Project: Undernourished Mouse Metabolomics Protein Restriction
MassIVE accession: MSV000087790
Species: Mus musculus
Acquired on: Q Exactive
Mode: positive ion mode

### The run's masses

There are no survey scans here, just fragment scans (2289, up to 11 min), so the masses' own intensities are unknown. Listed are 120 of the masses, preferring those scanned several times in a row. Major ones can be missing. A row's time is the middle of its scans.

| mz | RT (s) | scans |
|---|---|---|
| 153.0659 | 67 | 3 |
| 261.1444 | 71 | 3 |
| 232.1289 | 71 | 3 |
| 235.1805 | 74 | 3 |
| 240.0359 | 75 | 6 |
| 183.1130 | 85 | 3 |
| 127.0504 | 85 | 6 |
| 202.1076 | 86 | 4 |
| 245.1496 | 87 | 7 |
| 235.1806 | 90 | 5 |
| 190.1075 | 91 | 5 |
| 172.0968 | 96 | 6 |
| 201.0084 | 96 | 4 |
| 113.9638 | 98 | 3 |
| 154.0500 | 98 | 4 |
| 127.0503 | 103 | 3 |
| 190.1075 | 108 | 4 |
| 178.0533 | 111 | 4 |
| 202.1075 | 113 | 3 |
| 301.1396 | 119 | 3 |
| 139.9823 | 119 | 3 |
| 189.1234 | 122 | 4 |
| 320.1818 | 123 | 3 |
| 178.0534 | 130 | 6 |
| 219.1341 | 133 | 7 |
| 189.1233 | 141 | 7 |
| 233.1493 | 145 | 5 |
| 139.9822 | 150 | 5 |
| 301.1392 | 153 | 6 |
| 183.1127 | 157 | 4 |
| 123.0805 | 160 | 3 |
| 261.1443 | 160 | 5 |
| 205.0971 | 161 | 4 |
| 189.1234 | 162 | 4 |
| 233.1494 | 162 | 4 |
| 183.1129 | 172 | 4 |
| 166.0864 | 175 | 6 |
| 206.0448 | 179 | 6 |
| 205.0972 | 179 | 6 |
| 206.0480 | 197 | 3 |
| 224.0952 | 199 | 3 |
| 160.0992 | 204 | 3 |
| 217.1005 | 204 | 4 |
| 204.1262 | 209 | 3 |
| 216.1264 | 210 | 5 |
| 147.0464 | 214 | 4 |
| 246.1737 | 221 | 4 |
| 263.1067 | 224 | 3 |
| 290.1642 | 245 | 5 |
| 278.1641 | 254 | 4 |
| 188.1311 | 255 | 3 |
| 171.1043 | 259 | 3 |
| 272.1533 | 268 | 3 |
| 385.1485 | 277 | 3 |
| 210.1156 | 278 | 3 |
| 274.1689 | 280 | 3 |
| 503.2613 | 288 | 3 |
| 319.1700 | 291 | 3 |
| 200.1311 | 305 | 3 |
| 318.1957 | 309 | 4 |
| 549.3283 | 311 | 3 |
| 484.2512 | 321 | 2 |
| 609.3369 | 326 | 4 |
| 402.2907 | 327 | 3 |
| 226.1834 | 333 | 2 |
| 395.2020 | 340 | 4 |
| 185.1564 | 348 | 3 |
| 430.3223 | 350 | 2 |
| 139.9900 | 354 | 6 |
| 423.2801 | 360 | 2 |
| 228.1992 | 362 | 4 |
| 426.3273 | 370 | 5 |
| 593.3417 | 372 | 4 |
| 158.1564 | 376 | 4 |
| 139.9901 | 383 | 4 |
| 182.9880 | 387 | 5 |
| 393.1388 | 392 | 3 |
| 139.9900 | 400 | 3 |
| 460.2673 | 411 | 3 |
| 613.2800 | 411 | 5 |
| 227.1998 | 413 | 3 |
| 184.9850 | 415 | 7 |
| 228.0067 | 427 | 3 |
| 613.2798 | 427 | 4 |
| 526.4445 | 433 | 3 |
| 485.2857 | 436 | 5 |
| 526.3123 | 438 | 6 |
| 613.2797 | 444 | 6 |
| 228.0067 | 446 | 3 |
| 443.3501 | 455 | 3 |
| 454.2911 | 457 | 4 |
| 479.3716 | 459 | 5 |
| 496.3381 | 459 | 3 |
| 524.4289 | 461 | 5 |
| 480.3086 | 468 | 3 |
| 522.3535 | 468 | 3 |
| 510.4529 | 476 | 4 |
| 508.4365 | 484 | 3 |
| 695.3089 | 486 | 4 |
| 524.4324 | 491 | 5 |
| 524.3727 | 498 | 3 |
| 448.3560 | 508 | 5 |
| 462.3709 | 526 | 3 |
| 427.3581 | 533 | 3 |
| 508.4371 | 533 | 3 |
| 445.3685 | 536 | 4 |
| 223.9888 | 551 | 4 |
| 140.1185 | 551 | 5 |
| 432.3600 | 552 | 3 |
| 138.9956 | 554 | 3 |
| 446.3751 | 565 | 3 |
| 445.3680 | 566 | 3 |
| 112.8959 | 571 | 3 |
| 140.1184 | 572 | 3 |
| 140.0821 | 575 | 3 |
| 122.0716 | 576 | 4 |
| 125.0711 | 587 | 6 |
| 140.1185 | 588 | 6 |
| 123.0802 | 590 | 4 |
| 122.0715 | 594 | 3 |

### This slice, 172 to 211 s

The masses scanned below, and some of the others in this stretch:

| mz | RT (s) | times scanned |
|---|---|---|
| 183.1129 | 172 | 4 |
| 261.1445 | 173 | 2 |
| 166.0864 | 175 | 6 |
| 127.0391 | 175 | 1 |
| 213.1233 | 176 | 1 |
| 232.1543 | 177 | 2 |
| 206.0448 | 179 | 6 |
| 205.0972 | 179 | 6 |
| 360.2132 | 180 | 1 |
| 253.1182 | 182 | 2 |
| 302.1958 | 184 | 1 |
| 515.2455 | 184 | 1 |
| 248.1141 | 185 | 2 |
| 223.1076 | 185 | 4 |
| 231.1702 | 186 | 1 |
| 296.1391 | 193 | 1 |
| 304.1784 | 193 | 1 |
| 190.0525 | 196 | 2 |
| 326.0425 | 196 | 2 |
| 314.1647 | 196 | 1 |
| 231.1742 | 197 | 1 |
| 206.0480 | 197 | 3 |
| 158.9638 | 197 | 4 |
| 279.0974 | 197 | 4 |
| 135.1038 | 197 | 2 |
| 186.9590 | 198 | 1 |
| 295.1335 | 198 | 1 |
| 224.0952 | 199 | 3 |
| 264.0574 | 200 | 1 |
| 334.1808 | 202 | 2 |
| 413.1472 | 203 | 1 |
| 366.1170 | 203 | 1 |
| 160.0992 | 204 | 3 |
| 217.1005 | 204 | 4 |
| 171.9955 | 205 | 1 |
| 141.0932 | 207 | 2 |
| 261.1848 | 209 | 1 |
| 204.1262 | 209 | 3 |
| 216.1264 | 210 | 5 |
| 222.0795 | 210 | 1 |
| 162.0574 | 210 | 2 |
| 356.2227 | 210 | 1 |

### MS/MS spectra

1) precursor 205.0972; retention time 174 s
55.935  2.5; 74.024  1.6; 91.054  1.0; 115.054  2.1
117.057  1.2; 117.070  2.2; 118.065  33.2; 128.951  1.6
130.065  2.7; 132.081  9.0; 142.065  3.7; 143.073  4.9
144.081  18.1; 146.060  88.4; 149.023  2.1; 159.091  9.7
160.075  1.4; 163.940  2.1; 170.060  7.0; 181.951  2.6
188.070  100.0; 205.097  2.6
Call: [M+H]+, C11H12N2O2, NC(Cc1c[nH]c2ccccc12)C(=O)O, Tryptophan [level 2]. Class: Organoheterocyclic compounds > Indoles and derivatives.
Peak formulas, by exact mass: 74.024 C2H4NO2+; 91.054 C7H7+; 115.054 C9H7+ loss of C2H6N2O2; 117.070 C9H9+ loss of C2H4N2O2; 118.065 C8H8N+ (piece *c1c[nH]c2ccccc12); 130.065 C9H8N+ indolylmethyl (quinolinium); 132.081 C9H10N+ (piece *Cc1c[nH]c2ccccc12); 142.065 C10H8N+ loss of CH5NO2; 144.081 C10H10N+ loss of CH3NO2; 146.060 C9H8NO+ loss of C2H5NO; 159.091 C10H11N2+ tryptophan immonium; 160.075 C10H10NO+ loss of CH3NO; 170.060 C11H8NO+ loss of H2O + NH3; 188.070 C11H10NO2+ loss of NH3; 205.097 C11H13N2O2+ (precursor)

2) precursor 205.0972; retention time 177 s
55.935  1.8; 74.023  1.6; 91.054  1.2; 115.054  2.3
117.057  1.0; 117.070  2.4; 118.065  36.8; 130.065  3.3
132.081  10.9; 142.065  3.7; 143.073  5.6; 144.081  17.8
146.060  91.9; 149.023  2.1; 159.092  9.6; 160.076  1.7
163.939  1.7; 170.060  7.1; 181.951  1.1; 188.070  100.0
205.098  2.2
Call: Level 2: Tryptophan | C11H12N2O2 | [M+H]+ | NC(Cc1c[nH]c2ccccc12)C(=O)O. Compound class: Indoles and derivatives.
Peak formulas, by exact mass: 74.023 C2H4NO2+; 91.054 C7H7+; 115.054 C9H7+ loss of C2H6N2O2; 117.070 C9H9+ loss of C2H4N2O2; 118.065 C8H8N+ (piece *c1c[nH]c2ccccc12); 130.065 C9H8N+ indolylmethyl (quinolinium); 132.081 C9H10N+ (piece *Cc1c[nH]c2ccccc12); 142.065 C10H8N+ loss of CH5NO2; 144.081 C10H10N+ loss of CH3NO2; 146.060 C9H8NO+ loss of C2H5NO; 159.092 C10H11N2+ tryptophan immonium; 160.076 C10H10NO+ loss of CH3NO; 170.060 C11H8NO+ loss of H2O + NH3; 188.070 C11H10NO2+ loss of NH3; 205.098 C11H13N2O2+ (precursor)

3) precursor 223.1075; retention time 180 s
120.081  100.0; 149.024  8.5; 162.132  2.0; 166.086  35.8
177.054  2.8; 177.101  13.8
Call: Glycyl-phenylalanine, NCC(=O)NC(Cc1ccccc1)C(=O)O or a close isomer (C11H14N2O3, [M+H]+). Class: Carboxylic acids and derivatives.
Peak formulas, by exact mass: 120.081 C8H10N+; 149.024 C8H5O3+ loss of C3H10N2; 166.086 C9H12NO2+ loss of C2H3NO; 177.101 C10H13N2O+ loss of CH2O2

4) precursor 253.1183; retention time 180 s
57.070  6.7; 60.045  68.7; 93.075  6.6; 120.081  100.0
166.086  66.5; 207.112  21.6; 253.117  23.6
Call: Ser-phe, NC(CO)C(=O)NC(Cc1ccccc1)C(=O)O or a close isomer (C12H16N2O4, [M+H]+). Class: Carboxylic acids and derivatives.
Peak formulas, by exact mass: 57.070 C4H9+; 60.045 C2H6NO+; 120.081 C8H10N+; 166.086 C9H12NO2+ loss of C3H5NO2; 207.112 C11H15N2O2+ loss of CH2O2; 253.117 C12H17N2O4+ (precursor)

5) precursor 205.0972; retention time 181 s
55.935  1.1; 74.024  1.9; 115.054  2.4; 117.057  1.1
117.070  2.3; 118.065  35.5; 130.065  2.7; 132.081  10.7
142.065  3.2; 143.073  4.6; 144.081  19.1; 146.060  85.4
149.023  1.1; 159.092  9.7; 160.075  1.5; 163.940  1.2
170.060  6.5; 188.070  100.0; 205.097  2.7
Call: C11H12N2O2, seen as [M+H]+. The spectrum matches Tryptophan, NC(Cc1c[nH]c2ccccc12)C(=O)O (MSI level 2). (Organoheterocyclic compounds / Indoles and derivatives).
Peak formulas, by exact mass: 74.024 C2H4NO2+; 115.054 C9H7+ loss of C2H6N2O2; 117.070 C9H9+ loss of C2H4N2O2; 118.065 C8H8N+ (piece *c1c[nH]c2ccccc12); 130.065 C9H8N+ indolylmethyl (quinolinium); 132.081 C9H10N+ (piece *Cc1c[nH]c2ccccc12); 142.065 C10H8N+ loss of CH5NO2; 144.081 C10H10N+ loss of CH3NO2; 146.060 C9H8NO+ loss of C2H5NO; 159.092 C10H11N2+ tryptophan immonium; 160.075 C10H10NO+ loss of CH3NO; 170.060 C11H8NO+ loss of H2O + NH3; 188.070 C11H10NO2+ loss of NH3; 205.097 C11H13N2O2+ (precursor)

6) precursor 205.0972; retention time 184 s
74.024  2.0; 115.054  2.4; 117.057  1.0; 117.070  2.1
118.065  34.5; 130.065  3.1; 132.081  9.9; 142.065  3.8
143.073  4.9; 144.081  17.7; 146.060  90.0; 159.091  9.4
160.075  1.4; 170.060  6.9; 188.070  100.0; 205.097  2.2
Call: Neutral formula C11H12N2O2 ([M+H]+); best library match Tryptophan, SMILES NC(Cc1c[nH]c2ccccc12)C(=O)O.
Peak formulas, by exact mass: 74.024 C2H4NO2+; 115.054 C9H7+ loss of C2H6N2O2; 117.070 C9H9+ loss of C2H4N2O2; 118.065 C8H8N+ (piece *c1c[nH]c2ccccc12); 130.065 C9H8N+ indolylmethyl (quinolinium); 132.081 C9H10N+ (piece *Cc1c[nH]c2ccccc12); 142.065 C10H8N+ loss of CH5NO2; 144.081 C10H10N+ loss of CH3NO2; 146.060 C9H8NO+ loss of C2H5NO; 159.091 C10H11N2+ tryptophan immonium; 160.075 C10H10NO+ loss of CH3NO; 170.060 C11H8NO+ loss of H2O + NH3; 188.070 C11H10NO2+ loss of NH3; 205.097 C11H13N2O2+ (precursor)

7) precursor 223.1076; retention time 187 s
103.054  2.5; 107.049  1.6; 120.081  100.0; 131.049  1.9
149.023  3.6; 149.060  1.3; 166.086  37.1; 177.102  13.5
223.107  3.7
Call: [M+H]+ of Glycyl-L-phenylalanine (C11H14N2O3); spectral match. NCC(=O)NC(Cc1ccccc1)C(=O)O.
Peak formulas, by exact mass: 103.054 C8H7+; 120.081 C8H10N+ phenylalanine immonium; 131.049 C9H7O+ loss of C2H8N2O2; 149.060 C9H9O2+ (piece *C(Cc1ccccc1)C(=O)O); 166.086 C9H12NO2+ (piece *NC(Cc1ccccc1)C(=O)O); 177.102 C10H13N2O+ loss of CH2O2; 223.107 C11H15N2O3+ (precursor)

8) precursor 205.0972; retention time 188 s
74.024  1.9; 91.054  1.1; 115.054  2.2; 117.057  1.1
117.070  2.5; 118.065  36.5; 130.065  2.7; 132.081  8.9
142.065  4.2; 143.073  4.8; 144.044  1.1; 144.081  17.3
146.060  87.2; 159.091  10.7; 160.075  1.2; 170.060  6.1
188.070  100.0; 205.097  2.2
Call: [M+H]+ of Tryptophan (C11H12N2O2); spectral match. NC(Cc1c[nH]c2ccccc12)C(=O)O.
Peak formulas, by exact mass: 74.024 C2H4NO2+; 91.054 C7H7+; 115.054 C9H7+ loss of C2H6N2O2; 117.070 C9H9+ loss of C2H4N2O2; 118.065 C8H8N+ (piece *c1c[nH]c2ccccc12); 130.065 C9H8N+ indolylmethyl (quinolinium); 132.081 C9H10N+ (piece *Cc1c[nH]c2ccccc12); 142.065 C10H8N+ loss of CH5NO2; 144.081 C10H10N+ loss of CH3NO2; 146.060 C9H8NO+ loss of C2H5NO; 159.091 C10H11N2+ tryptophan immonium; 160.075 C10H10NO+ loss of CH3NO; 170.060 C11H8NO+ loss of H2O + NH3; 188.070 C11H10NO2+ loss of NH3; 205.097 C11H13N2O2+ (precursor)

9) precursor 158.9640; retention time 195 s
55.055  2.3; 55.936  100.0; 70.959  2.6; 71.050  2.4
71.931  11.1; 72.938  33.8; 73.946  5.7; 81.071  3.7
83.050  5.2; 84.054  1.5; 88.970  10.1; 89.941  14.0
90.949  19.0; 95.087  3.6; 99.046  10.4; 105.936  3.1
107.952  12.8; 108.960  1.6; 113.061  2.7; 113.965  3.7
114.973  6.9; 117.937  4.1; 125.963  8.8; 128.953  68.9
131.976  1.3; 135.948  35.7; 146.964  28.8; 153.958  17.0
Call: Reads as salt cluster ion.

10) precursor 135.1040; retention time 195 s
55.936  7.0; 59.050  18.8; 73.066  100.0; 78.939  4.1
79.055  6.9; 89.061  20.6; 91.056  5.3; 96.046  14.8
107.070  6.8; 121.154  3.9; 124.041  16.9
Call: Neutral losses: C2H6O to 89.061.

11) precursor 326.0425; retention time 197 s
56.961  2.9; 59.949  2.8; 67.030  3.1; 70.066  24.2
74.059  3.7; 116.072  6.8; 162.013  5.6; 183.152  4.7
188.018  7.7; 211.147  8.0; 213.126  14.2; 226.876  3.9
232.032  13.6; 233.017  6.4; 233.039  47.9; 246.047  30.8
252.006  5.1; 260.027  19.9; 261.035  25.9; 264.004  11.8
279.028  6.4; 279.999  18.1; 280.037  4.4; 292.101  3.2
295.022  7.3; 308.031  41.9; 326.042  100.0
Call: Neutral losses: H2O to 308.031. By mass alone: 74.059 C3H8NO+.

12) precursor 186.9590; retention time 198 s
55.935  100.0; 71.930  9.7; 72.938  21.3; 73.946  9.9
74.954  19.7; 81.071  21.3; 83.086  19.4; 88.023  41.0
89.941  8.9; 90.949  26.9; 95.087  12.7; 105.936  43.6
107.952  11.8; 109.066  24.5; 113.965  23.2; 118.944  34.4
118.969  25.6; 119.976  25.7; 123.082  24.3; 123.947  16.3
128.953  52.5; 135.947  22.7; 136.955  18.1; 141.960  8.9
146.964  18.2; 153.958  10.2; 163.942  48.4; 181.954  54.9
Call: Reads as inorganic or metal-containing ion.

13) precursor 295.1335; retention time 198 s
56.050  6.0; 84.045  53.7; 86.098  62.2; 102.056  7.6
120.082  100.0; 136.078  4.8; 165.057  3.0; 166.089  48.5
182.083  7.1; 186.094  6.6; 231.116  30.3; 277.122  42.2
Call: Neutral losses: H2O to 277.122, CH2O2 + H2O to 231.116.

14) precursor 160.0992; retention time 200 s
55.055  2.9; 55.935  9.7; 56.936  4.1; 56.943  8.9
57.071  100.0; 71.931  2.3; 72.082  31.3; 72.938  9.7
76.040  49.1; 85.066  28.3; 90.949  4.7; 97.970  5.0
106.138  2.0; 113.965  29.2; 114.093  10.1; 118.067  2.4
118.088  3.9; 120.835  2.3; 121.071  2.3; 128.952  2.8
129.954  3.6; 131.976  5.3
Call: Neutral losses: CH2O2 to 114.093, C2H5NO2 to 85.066.

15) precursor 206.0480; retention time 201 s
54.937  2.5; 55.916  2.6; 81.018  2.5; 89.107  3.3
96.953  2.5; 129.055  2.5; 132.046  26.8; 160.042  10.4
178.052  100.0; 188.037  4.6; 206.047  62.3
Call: Neutral losses: CO to 178.052, CH2O2 to 160.042. Tentative formulas, best first: C7H12NO4S+, score 0.79. Top candidate: [M+H]+ of C7H11NO4S. If C7H12NO4S+: peaks explained: 188.037 C7H10NO3S+, 178.052 C6H12NO3S+.

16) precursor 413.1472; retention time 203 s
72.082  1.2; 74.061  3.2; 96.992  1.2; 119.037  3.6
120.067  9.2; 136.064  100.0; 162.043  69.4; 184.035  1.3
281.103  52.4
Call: Reads as metal adduct ion.

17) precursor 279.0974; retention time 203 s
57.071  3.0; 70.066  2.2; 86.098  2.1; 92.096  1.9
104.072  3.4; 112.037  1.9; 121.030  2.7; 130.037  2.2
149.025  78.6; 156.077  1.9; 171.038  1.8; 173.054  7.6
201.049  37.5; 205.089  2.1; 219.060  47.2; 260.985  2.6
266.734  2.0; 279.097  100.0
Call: Ion formula probably C13H15N2O5+. This spectrum alone may not be enough to confirm it.

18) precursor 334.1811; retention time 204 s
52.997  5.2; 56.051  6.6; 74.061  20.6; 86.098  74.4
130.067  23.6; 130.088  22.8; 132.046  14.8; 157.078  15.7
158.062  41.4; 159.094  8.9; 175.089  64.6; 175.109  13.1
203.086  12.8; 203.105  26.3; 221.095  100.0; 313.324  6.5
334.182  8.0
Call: Ion formula probably C14H28N3O4S+. This scan alone may not settle the call.

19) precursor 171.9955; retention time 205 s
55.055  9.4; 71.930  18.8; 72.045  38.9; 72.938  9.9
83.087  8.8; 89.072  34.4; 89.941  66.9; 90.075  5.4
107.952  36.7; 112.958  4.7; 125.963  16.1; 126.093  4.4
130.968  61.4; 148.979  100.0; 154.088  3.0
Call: Reads as inorganic or metal-containing ion.

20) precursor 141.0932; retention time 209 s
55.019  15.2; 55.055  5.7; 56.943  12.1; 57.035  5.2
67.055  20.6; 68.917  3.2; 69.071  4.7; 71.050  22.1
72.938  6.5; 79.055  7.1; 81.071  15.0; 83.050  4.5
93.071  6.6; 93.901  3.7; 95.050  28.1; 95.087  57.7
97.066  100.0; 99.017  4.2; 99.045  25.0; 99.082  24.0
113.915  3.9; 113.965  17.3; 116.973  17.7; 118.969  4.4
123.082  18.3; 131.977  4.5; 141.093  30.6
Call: Neutral losses: C2H2O to 99.082, C3H6 to 99.045, CH2O2 to 95.087, C2H6O to 95.050.

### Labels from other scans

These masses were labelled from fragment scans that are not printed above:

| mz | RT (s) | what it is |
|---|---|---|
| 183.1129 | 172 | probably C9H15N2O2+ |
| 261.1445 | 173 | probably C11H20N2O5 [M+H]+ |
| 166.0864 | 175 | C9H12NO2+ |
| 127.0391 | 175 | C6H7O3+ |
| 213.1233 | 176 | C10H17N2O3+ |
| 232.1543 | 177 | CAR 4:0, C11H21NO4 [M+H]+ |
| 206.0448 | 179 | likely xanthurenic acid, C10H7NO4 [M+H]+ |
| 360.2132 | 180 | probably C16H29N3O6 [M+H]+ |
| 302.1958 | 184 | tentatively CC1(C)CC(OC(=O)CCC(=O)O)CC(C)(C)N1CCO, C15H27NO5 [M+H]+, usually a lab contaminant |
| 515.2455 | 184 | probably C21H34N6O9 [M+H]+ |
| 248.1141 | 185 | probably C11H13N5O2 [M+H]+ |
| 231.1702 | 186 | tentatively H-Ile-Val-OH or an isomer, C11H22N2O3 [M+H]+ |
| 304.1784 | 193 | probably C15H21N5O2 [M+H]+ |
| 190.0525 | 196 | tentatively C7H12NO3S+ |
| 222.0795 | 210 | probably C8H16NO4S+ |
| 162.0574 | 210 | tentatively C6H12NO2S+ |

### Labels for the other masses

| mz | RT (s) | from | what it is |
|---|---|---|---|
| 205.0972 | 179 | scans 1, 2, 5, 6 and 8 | putatively Tryptophan, C11H12N2O2 [M+H]+ |
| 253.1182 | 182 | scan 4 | Ser-phe or an isomer, C12H16N2O4 [M+H]+ |
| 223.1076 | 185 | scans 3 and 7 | Glycyl-phenylalanine or an isomer, C11H14N2O3 [M+H]+ |
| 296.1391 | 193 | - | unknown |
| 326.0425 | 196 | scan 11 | unknown |
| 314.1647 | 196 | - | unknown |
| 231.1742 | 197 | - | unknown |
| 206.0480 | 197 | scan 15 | unknown |
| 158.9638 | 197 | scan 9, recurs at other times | probably a salt cluster ion (perhaps background, or a peak's tail) |
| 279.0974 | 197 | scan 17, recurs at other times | tentatively C13H15N2O5+ (perhaps background, or a peak's tail) |
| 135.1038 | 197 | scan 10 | unknown |
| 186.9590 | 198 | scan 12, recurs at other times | probably an inorganic or metal-containing ion (perhaps background, or a peak's tail) |
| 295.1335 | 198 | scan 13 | unknown |
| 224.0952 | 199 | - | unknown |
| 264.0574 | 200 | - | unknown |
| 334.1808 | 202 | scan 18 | tentatively C14H28N3O4S+ |
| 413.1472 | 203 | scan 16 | probably a metal adduct ion |
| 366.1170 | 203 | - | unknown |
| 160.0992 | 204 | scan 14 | unknown |
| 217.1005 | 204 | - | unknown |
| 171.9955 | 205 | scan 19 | probably an inorganic or metal-containing ion |
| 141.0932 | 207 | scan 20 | unknown |
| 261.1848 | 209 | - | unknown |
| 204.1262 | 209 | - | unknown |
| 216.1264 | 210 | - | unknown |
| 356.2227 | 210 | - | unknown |